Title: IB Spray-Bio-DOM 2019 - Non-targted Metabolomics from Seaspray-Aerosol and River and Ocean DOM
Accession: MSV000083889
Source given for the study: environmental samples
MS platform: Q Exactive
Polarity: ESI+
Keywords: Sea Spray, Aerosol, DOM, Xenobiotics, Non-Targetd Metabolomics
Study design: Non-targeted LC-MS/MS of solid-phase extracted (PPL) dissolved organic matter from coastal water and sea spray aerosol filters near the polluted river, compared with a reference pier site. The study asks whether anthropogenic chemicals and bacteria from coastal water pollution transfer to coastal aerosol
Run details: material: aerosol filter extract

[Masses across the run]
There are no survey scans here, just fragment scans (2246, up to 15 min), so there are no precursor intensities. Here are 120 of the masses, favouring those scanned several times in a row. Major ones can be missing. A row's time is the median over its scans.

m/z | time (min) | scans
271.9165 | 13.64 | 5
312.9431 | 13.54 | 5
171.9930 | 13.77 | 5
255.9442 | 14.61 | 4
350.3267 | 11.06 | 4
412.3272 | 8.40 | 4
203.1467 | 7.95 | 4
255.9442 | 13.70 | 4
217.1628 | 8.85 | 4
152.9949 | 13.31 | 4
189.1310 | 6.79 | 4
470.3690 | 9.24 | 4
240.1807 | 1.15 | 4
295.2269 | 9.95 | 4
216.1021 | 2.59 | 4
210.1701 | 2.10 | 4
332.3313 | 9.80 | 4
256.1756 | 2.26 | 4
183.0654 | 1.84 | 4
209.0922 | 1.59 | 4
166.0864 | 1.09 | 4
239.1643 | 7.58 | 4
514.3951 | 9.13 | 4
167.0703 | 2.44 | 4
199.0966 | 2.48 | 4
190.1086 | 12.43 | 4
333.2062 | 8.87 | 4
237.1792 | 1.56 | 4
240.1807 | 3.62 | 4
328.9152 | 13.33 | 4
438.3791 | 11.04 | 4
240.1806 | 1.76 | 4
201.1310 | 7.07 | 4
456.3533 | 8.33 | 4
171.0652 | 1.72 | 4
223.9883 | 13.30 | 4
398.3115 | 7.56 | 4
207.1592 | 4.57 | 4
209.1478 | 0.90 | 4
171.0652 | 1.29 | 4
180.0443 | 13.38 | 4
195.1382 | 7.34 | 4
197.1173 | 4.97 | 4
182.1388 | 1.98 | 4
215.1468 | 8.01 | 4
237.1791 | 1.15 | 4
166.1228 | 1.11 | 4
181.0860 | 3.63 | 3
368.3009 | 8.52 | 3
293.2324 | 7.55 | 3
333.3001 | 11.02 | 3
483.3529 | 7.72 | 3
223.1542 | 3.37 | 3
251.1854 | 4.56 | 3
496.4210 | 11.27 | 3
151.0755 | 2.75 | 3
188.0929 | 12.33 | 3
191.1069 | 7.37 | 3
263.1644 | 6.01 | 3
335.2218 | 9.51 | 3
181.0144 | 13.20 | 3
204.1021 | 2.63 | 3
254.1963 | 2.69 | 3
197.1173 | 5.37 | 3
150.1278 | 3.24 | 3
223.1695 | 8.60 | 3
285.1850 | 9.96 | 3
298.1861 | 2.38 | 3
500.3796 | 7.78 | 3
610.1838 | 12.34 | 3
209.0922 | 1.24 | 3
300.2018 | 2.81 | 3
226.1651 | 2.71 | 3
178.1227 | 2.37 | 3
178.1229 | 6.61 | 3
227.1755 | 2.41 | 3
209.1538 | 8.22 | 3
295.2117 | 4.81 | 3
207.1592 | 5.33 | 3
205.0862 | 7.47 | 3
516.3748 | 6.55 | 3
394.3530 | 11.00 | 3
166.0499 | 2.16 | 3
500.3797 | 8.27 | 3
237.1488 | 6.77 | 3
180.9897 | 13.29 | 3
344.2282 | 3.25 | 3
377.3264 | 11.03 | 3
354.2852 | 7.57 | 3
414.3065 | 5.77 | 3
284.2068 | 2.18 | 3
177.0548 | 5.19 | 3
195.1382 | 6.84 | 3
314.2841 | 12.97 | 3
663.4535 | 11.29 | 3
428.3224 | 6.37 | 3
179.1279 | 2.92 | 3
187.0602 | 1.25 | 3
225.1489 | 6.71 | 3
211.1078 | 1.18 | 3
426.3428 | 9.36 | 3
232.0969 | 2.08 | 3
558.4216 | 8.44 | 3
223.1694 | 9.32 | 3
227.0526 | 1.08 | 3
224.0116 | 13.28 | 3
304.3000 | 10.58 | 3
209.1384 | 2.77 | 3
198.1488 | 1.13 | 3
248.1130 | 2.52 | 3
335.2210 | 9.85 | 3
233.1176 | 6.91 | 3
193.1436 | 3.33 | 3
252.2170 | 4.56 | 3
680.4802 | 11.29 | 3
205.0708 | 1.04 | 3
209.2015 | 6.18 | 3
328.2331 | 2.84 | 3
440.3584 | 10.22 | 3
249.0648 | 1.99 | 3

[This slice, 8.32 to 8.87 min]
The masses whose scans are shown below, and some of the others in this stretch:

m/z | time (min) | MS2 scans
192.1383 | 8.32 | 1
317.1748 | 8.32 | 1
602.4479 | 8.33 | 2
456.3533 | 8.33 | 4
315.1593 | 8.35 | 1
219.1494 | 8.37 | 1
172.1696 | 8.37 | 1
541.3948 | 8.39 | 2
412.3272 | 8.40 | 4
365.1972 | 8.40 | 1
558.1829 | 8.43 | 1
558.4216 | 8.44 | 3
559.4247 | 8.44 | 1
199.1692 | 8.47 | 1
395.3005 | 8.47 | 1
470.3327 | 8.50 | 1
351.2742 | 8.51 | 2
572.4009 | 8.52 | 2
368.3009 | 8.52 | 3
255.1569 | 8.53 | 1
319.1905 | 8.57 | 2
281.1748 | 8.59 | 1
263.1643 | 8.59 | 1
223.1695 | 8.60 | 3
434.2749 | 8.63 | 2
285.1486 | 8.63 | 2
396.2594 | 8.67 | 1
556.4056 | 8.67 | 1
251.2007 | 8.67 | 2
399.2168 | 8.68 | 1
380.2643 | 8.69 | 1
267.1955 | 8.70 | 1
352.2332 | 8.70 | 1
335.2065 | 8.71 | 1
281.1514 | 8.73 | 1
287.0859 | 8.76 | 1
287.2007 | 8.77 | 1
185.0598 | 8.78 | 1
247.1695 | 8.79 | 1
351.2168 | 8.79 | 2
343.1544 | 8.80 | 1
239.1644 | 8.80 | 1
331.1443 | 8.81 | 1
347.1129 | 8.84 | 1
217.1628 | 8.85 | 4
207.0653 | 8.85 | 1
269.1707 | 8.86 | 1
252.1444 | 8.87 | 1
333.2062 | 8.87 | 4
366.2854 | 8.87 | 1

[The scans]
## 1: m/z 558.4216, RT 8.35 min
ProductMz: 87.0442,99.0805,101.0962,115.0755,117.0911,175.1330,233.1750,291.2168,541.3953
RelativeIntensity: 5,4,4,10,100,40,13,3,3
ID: Tentatively PPG (9), CC(O)COC(C)COC(C)COC(C)COC(C)COC(C)COC(C)COC(C)COC(C)CO (C27H56O10, [M+NH4]+). Estimated probability 0.67. Class: Organooxygen compounds.
Structure candidates for C27H56O10 [M+NH4]+, most likely first:
  PPG (9), CC(O)COC(C)COC(C)COC(C)COC(C)COC(C)COC(C)COC(C)COC(C)CO: 0.67
  not listed: 0.33
Fragment ions:
  233.1750 C12H25O4+
  175.1330 C9H19O3+
  117.0911 C6H13O2+
  115.0755 C6H11O2+
  99.0805 C6H11O+
  87.0442 C4H7O2+

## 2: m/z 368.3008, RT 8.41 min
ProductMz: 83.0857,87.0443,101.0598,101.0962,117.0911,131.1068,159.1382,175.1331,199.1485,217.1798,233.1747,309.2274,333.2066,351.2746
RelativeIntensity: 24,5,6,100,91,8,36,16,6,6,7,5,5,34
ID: Ion C18H42NO6+, likely [M+NH4]+ of C18H38O6; structure open. Estimated probability 0.97.
Structure candidates for C18H38O6 [M+NH4]+, most likely first:
  CCCOCCCOCCCOCCCOCCCOCCCO: 0.08
  CCCOCC(C)OCC(C)OCC(C)OCC(C)OCC(C)O: 0.04
  CC(O)COC(C)COC(C)COC(C)COC(C)COC(C)C (in silico): 0.03
  not listed: 0.85
Fragment ions:
  351.2746 C18H39O6+
  309.2274 C15H33O6+
  199.1485 C15H19+
  175.1331 C9H19O3+
  159.1382 C9H19O2+
  131.1068 C7H15O2+
  117.0911 C6H13O2+
  101.0962 C6H13O+
  101.0598 C5H9O2+
  87.0443 C4H7O2+
  83.0857 C6H11+

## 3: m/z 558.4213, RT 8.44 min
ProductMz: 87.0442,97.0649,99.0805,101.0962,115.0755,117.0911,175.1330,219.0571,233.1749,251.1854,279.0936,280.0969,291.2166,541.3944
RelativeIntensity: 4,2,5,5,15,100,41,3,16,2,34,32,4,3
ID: Likely PPG (9), CC(O)COC(C)COC(C)COC(C)COC(C)COC(C)COC(C)COC(C)COC(C)CO or a close isomer (C27H56O10, [M+NH4]+). Estimated probability 0.70.
Structure candidates for C27H56O10 [M+NH4]+, most likely first:
  PPG (9), CC(O)COC(C)COC(C)COC(C)COC(C)COC(C)COC(C)COC(C)COC(C)CO: 0.40
  not listed: 0.60
Fragment ions:
  233.1749 C12H25O4+
  175.1330 C9H19O3+
  117.0911 C6H13O2+
  115.0755 C6H11O2+
  101.0962 C6H13O+
  99.0805 C6H11O+
  87.0442 C4H7O2+

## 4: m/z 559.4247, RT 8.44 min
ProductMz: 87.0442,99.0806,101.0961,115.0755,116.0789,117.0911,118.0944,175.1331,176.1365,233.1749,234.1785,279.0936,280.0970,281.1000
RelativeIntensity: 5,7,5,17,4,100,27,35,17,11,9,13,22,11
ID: Ion C27H60NO10+, likely [M+NH4]+ of C27H56O10; structure open. The selected precursor is its M+1 isotope peak. Estimated probability 0.91.

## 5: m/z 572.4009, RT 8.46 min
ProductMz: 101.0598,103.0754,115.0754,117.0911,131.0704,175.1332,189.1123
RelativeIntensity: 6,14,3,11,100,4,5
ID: Ion C27H58NO11+, likely [M+NH4]+ of C27H54O11; structure open. Estimated probability 0.99. Class: Organooxygen compounds.
Structure candidates for C27H54O11 [M+NH4]+, most likely first:
  CC(O)COC(C)COC(C)COC(C)COC(C)COC(C)COC(C)COC(C)COC(C)C(=O)O (in silico): 0.21
  CC(O)COC(C)COC(C)COC(C)C(=O)OC(C)COC(C)COC(C)COC(C)COC(C)CO: 0.06
  CC(O)COC(C)COC(C)COC(C)COC(C)COC(C)COC(C)COC(C)COCCC(=O)O: 0.04
  not listed: 0.69
Fragment ions:
  189.1123 C9H17O4+
  175.1332 C9H19O3+
  131.0704 C6H11O3+
  117.0911 C6H13O2+
  103.0754 C5H11O2+
  101.0598 C5H9O2+

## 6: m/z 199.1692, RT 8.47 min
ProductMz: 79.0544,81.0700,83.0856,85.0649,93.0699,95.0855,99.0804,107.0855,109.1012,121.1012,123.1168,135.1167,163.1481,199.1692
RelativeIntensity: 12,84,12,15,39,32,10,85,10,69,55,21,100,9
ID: The ion is C12H23O2+. Estimated probability 1.00.
Fragment ions:
  199.1692 C12H23O2+ (precursor)
  163.1481 C12H19+
  135.1167 C10H15+
  123.1168 C9H15+
  109.1012 C8H13+
  107.0855 C8H11+
  99.0804 C6H11O+
  95.0855 C7H11+
  93.0699 C7H9+
  85.0649 C5H9O+
  83.0856 C6H11+
  81.0700 C6H9+
  79.0544 C6H7+

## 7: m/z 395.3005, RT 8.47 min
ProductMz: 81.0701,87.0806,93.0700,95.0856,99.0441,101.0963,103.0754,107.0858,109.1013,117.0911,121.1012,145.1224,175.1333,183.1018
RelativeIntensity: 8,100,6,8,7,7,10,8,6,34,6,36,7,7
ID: Ion C20H43O7+, likely [M+H]+ of C20H42O7; structure open. Estimated probability 0.93.
Structure candidates for C20H42O7 [M+H]+, most likely first:
  CCOCC(C)OCC(C)OCC(C)OCC(C)OCC(C)OCC(C)O: 0.12
  CCOC(C)COC(C)COC(C)COC(C)COC(C)COC(C)CO: 0.09
  not listed: 0.79
Fragment ions:
  183.1018 C10H15O3+
  175.1333 C9H19O3+
  145.1224 C8H17O2+
  117.0911 C6H13O2+
  109.1013 C8H13+
  107.0858 C8H11+
  103.0754 C5H11O2+
  101.0963 C6H13O+
  99.0441 C5H7O2+
  95.0856 C7H11+
  93.0700 C7H9+
  87.0806 C5H11O+
  81.0701 C6H9+

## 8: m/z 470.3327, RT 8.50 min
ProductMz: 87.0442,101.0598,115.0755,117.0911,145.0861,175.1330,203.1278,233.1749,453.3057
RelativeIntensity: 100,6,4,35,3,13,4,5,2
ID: Ion C22H48NO9+, likely [M+NH4]+ of C22H44O9; structure open. Estimated probability 0.97.
Fragment ions:
  233.1749 C12H25O4+
  175.1330 C9H19O3+
  117.0911 C6H13O2+
  101.0598 C5H9O2+
  87.0442 C4H7O2+

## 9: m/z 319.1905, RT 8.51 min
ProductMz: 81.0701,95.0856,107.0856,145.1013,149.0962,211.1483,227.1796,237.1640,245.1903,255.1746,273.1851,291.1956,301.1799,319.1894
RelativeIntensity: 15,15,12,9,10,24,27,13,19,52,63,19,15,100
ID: The ion is C19H27O4+. Estimated probability 1.00.
Fragment ions:
  319.1894 C19H27O4+ (precursor)
  301.1799 C19H25O3+
  291.1956 C18H27O3+
  273.1851 C18H25O2+
  255.1746 C18H23O+
  245.1903 C17H25O+
  237.1640 C18H21+
  227.1796 C17H23+
  211.1483 C16H19+
  149.0962 C10H13O+
  145.1013 C11H13+
  107.0856 C8H11+
  95.0856 C7H11+
  81.0701 C6H9+

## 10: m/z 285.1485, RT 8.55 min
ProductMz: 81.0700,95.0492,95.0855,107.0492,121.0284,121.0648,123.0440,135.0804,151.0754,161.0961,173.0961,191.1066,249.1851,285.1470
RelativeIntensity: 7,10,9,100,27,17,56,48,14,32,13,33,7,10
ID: The ion is C18H21O3+. Estimated probability 1.00.
Fragment ions:
  285.1470 C18H21O3+ (precursor)
  191.1066 C12H15O2+
  173.0961 C12H13O+
  161.0961 C11H13O+
  151.0754 C9H11O2+
  135.0804 C9H11O+
  123.0440 C7H7O2+
  121.0648 C8H9O+
  121.0284 C7H5O2+
  107.0492 C7H7O+
  95.0855 C7H11+
  95.0492 C6H7O+
  81.0700 C6H9+

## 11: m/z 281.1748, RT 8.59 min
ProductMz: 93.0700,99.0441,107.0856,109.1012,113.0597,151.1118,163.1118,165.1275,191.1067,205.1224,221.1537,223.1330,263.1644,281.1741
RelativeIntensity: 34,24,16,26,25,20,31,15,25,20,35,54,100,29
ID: Ion C16H25O4+, likely [M+H]+ of C16H24O4; structure open. Estimated probability 0.76.
Fragment ions:
  281.1741 C16H25O4+ (precursor)
  263.1644 C16H23O3+
  223.1330 C13H19O3+
  221.1537 C14H21O2+
  205.1224 C13H17O2+
  191.1067 C12H15O2+
  165.1275 C11H17O+
  163.1118 C11H15O+
  151.1118 C10H15O+
  113.0597 C6H9O2+
  109.1012 C8H13+
  107.0856 C8H11+
  99.0441 C5H7O2+
  93.0700 C7H9+

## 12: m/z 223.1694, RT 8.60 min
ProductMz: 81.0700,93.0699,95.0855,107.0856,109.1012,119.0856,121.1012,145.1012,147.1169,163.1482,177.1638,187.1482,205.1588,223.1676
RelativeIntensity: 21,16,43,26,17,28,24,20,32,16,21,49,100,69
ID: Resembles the [M+H-H2O]+ spectrum of 5-hydroxyculmorin (CC1(C)C(O)CCC2(C)C3C(O)CC2(C)C(O)C31, m/z 237.1849); the precursor differs by -CH2. That gives C14H23O2+. Treat the relationship as a lead only.
Fragment ions:
  223.1676 C14H23O2+ (precursor)
  205.1588 C14H21O+
  187.1482 C14H19+
  177.1638 C13H21+
  163.1482 C12H19+
  147.1169 C11H15+
  145.1012 C11H13+
  119.0856 C9H11+
  109.1012 C8H13+
  107.0856 C8H11+
  95.0855 C7H11+
  93.0699 C7H9+
  81.0700 C6H9+

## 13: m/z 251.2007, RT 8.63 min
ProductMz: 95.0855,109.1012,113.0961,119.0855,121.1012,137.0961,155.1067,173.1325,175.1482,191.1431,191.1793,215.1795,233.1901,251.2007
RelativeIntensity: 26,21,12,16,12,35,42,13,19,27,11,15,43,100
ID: The ion is C16H27O2+. Estimated probability 1.00.
Fragment ions:
  251.2007 C16H27O2+ (precursor)
  233.1901 C16H25O+
  215.1795 C16H23+
  191.1793 C14H23+
  191.1431 C13H19O+
  175.1482 C13H19+
  173.1325 C13H17+
  155.1067 C9H15O2+
  137.0961 C9H13O+
  119.0855 C9H11+
  113.0961 C7H13O+
  109.1012 C8H13+
  95.0855 C7H11+

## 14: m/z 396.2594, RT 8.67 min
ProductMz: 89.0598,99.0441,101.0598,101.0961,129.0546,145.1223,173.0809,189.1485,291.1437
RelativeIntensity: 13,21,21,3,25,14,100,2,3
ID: Ion C18H38NO8+, likely [M+NH4]+ of C18H34O8; structure open. Estimated probability 1.00.
Structure candidates for C18H34O8 [M+NH4]+, most likely first:
  CCCCOCCOCCOCCOCCOC(=O)CCCC(=O)OC (in silico): 0.19
  not listed: 0.81
Fragment ions:
  173.0809 C8H13O4+
  145.1223 C8H17O2+
  129.0546 C6H9O3+
  101.0598 C5H9O2+
  99.0441 C5H7O2+
  89.0598 C4H9O2+

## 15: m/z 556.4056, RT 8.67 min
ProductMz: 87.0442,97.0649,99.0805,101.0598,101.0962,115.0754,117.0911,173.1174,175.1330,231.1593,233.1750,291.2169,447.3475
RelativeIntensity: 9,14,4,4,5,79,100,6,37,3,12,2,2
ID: Ion C27H58NO10+, likely [M+NH4]+ of C27H54O10; structure open. Estimated probability 0.97.
Fragment ions:
  233.1750 C12H25O4+
  175.1330 C9H19O3+
  173.1174 C9H17O3+
  117.0911 C6H13O2+
  115.0754 C6H11O2+
  101.0962 C6H13O+
  101.0598 C5H9O2+
  99.0805 C6H11O+
  97.0649 C6H9O+
  87.0442 C4H7O2+

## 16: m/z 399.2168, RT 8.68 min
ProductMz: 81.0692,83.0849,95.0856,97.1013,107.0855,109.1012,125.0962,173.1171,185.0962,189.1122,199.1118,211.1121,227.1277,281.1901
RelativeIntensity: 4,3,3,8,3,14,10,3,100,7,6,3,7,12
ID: The ion is C24H31O5+. Estimated probability 0.97.
Fragment ions:
  281.1901 C20H25O+
  227.1277 C12H19O4+
  199.1118 C14H15O+
  189.1122 C9H17O4+
  185.0962 C13H13O+
  125.0962 C8H13O+
  109.1012 C8H13+
  97.1013 C7H13+

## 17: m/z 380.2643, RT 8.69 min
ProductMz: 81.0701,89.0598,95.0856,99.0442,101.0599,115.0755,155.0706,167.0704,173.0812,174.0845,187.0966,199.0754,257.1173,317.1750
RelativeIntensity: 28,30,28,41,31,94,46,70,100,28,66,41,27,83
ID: Small ions: 173.0812 C8H13O4+, 167.0704 C9H11O3+, 155.0706 C8H11O3+, 115.0755 C6H11O2+, 101.0599 C5H9O2+, 99.0442 C5H7O2+, 95.0856 C7H11+, 89.0598 C4H9O2+, 81.0701 C6H9+. Commonly read as 89.0598 (polyethylene glycol unit), though other structures fit. No formula scored well. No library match.

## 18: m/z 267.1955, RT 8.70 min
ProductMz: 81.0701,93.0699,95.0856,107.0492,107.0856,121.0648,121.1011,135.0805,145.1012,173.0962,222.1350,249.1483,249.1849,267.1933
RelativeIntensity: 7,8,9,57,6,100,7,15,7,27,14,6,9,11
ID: Ion C16H27O3+, likely [M+H]+ of C16H26O3; structure open. Estimated probability 0.81.
Structure candidates for C16H26O3 [M+H]+, most likely first:
  FA 16:3+1O, CCC=CCC1C(=O)CCC1CCCCCC(=O)O: 0.05
  3,4-Dimethyl-5-propyl-2-furanheptanoic acid, CCCc1oc(CCCCCCC(=O)O)c(C)c1C: 0.04
  not listed: 0.91
Fragment ions:
  267.1933 C16H27O3+ (precursor)
  249.1849 C16H25O2+
  145.1012 C11H13+
  135.0805 C9H11O+
  121.0648 C8H9O+
  107.0856 C8H11+
  107.0492 C7H7O+
  95.0856 C7H11+
  93.0699 C7H9+
  81.0701 C6H9+

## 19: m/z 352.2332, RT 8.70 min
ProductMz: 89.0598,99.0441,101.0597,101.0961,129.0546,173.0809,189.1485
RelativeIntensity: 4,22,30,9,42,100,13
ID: Ion C16H34NO7+, likely [M+NH4]+ of C16H30O7; structure open. Estimated probability 0.98.
Structure candidates for C16H30O7 [M+NH4]+, most likely first:
  CCCCOCCOCCOCCOC(=O)CCCC(=O)OC (in silico): 0.18
  not listed: 0.82
Fragment ions:
  189.1485 C10H21O3+
  173.0809 C8H13O4+
  129.0546 C6H9O3+
  101.0961 C6H13O+
  101.0597 C5H9O2+
  99.0441 C5H7O2+
  89.0598 C4H9O2+

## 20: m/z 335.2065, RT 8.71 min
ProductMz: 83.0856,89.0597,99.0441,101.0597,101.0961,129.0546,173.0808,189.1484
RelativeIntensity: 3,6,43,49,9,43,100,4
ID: Comes out with scan 19, and the two masses fit one molecule, C16H30O7, as [M+NH4]+ there and [M+H]+ here. That would make the ion C16H31O7+.
Structure candidates for C16H30O7 [M+H]+, most likely first:
  CCCCOCCOCCOCCOC(=O)CCCC(=O)OC (in silico): 0.15
  not listed: 0.85
Fragment ions:
  189.1484 C10H21O3+
  173.0808 C8H13O4+
  129.0546 C6H9O3+
  101.0961 C6H13O+
  101.0597 C5H9O2+
  99.0441 C5H7O2+
  89.0597 C4H9O2+

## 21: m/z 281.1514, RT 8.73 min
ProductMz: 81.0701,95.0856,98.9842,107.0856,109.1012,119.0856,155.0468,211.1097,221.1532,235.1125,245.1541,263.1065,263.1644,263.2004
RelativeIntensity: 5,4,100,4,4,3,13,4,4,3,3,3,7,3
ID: Formula candidates: C12H26O5P+ 0.29. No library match.

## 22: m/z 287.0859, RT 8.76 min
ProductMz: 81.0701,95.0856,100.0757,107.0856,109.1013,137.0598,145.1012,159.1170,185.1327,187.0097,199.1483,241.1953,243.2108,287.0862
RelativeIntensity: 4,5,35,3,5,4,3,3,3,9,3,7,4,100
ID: Small ions: 145.1012 C11H13+, 107.0856 C8H11+, 100.0757 C5H10NO+, 95.0856 C7H11+, 81.0701 C6H9+. No formula scored well. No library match.

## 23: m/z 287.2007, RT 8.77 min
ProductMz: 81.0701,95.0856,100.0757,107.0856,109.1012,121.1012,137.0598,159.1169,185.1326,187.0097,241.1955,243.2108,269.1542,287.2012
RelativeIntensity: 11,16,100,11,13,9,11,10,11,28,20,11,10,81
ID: Best ion formula, uncertain: C19H27O2+.

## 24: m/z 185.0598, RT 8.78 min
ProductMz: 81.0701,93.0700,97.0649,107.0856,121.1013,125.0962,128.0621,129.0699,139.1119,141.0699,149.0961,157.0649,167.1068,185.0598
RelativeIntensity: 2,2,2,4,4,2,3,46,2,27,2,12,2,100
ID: The ion is C12H9O2+. Estimated probability 1.00.
Fragment ions:
  185.0598 C12H9O2+ (precursor)
  157.0649 C11H9O+
  141.0699 C11H9+
  129.0699 C10H9+

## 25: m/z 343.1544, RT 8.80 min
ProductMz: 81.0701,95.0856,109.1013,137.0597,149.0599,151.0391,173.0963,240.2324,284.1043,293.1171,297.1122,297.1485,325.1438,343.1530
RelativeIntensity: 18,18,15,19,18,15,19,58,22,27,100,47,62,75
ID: Ion C20H23O5+, likely [M+H]+ of C20H22O5; structure open. Estimated probability 1.00. Class: 2-arylbenzofuran flavonoids.
Structure candidates for C20H22O5 [M+H]+, most likely first:
  COc1cc(-c2oc3c(OC)cc(CCCO)cc3c2C)ccc1O (in silico): 0.15
  not listed: 0.85
Fragment ions:
  343.1530 C20H23O5+ (precursor)
  325.1438 C20H21O4+
  297.1485 C19H21O3+
  297.1122 C18H17O4+
  293.1171 C19H17O3+
  284.1043 C17H16O4+•
  173.0963 C12H13O+
  151.0391 C8H7O3+
  149.0599 C9H9O2+
  137.0597 C8H9O2+
  109.1013 C8H13+
  95.0856 C7H11+
  81.0701 C6H9+

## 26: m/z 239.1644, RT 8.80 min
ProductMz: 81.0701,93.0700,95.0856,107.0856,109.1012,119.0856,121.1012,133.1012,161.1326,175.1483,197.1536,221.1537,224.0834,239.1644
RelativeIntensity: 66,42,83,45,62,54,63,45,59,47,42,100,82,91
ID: The ion is C14H23O3+. Estimated probability 0.99.
Fragment ions:
  239.1644 C14H23O3+ (precursor)
  221.1537 C14H21O2+
  197.1536 C12H21O2+
  175.1483 C13H19+
  161.1326 C12H17+
  133.1012 C10H13+
  119.0856 C9H11+
  109.1012 C8H13+
  107.0856 C8H11+
  95.0856 C7H11+
  93.0700 C7H9+
  81.0701 C6H9+

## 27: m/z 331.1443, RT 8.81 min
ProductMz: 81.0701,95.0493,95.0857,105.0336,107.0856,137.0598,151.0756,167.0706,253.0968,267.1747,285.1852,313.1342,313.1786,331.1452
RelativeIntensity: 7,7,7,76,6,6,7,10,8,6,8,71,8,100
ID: Best ion formula, uncertain: C21H19N2O2+. Estimated probability 0.59.
Structure candidates for C21H18N2O2 [M+H]+, most likely first:
  N-(3-benzamido-4-methylphenyl)benzamide, Cc1ccc(NC(=O)c2ccccc2)cc1NC(=O)c1ccccc1: 0.17
  not listed: 0.83
Fragment ions:
  331.1452 C21H19N2O2+ (precursor)
  313.1342 C21H17N2O+
  253.0968 C15H13N2O2+
  151.0756 C9H11O2+
  137.0598 C8H9O2+
  107.0856 C8H11+
  105.0336 C7H5O+
  95.0857 C7H11+
  95.0493 C6H7O+
  81.0701 C6H9+

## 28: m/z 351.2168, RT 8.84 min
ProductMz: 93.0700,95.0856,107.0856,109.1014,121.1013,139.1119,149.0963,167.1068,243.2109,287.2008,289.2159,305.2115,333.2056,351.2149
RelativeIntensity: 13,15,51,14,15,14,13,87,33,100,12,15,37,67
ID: The ion is C20H31O5+. Estimated probability 1.00.
Fragment ions:
  351.2149 C20H31O5+ (precursor)
  333.2056 C20H29O4+
  305.2115 C19H29O3+
  289.2159 C19H29O2+
  287.2008 C19H27O2+
  243.2109 C18H27+
  167.1068 C10H15O2+
  149.0963 C10H13O+
  139.1119 C9H15O+
  109.1014 C8H13+
  107.0856 C8H11+
  95.0856 C7H11+
  93.0700 C7H9+

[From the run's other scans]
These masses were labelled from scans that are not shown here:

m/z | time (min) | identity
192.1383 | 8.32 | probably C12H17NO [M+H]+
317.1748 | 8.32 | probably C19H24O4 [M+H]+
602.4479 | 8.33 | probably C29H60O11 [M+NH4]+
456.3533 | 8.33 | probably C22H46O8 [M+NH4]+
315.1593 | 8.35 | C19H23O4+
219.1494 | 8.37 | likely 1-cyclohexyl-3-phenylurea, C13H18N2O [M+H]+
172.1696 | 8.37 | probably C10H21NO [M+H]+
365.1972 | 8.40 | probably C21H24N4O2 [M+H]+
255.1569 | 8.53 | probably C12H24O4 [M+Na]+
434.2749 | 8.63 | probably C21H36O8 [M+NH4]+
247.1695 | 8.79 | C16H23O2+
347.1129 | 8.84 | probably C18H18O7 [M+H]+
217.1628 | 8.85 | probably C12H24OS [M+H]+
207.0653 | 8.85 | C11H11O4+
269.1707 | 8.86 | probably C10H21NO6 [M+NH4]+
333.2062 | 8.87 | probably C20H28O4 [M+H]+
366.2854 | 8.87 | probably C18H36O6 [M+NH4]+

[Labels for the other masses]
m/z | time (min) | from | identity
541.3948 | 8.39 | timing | probably [M+H]+ of the molecule that gives 558.4216 (likely PPG (9) or an isomer), usually a lab contaminant
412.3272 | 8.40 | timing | probably [M+NH4]+ of the molecule that gives 395.3005 (C20H42O7)
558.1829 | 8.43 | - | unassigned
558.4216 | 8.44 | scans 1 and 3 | likely PPG (9) or an isomer, C27H56O10 [M+NH4]+, usually a lab contaminant
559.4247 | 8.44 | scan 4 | perhaps an isotope peak of C27H60NO10+
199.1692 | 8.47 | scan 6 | C12H23O2+
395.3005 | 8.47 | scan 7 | probably C20H42O7 [M+H]+
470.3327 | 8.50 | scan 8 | probably C22H44O9 [M+NH4]+
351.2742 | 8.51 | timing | probably [M+H]+ of the molecule that gives 368.3009 (C18H38O6)
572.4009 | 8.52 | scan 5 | probably C27H54O11 [M+NH4]+
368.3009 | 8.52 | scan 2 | probably C18H38O6 [M+NH4]+
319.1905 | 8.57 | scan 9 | C19H27O4+
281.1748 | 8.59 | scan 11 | probably C16H24O4 [M+H]+
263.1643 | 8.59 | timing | probably [M+H-H2O]+ of the molecule that gives 281.1748 (C16H24O4)
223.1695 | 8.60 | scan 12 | C14H23O2+
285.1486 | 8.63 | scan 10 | C18H21O3+
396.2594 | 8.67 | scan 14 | probably C18H34O8 [M+NH4]+
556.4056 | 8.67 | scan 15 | probably C27H54O10 [M+NH4]+
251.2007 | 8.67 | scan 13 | C16H27O2+
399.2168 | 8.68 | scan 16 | C24H31O5+
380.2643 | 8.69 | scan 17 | unassigned
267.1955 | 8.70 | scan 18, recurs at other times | probably C16H26O3 [M+H]+ (perhaps background, or a peak's tail)
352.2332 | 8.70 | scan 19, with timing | probably [M+NH4]+ of the molecule that gives 335.2065 (C16H30O7)
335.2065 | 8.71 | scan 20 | probably C16H30O7 [M+H]+
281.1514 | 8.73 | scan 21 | unassigned
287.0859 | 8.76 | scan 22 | unassigned
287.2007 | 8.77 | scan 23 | tentatively C19H27O2+
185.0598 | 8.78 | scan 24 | C12H9O2+
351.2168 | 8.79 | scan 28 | C20H31O5+
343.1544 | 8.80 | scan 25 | probably C20H22O5 [M+H]+
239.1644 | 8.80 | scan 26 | C14H23O3+
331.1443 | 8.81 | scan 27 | tentatively C21H19N2O2+
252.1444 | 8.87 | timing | probably [M+H]+ of the molecule that gives 269.1707 (C10H21NO6)

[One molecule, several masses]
- At 8.44 min, 2 masses probably come from one molecule, likely PPG (9) or an isomer (C27H56O10), usually a lab contaminant: 558.4216 [M+NH4]+ and 541.3948 [M+H]+.
- At 8.47 min, 2 masses probably come from one molecule, C20H42O7: 395.3005 [M+H]+ and 412.3272 [M+NH4]+.
- At 8.52 min, 2 masses probably come from one molecule, C18H38O6: 368.3009 [M+NH4]+ and 351.2742 [M+H]+.
- At 8.59 min, 2 masses probably come from one molecule, C16H24O4: 281.1748 [M+H]+ and 263.1643 [M+H-H2O]+.
- At 8.71 min, 2 masses probably come from one molecule, C16H30O7: 335.2065 [M+H]+ and 352.2332 [M+NH4]+.
- At 8.86 min, 2 masses probably come from one molecule, C10H21NO6: 269.1707 [M+NH4]+ and 252.1444 [M+H]+.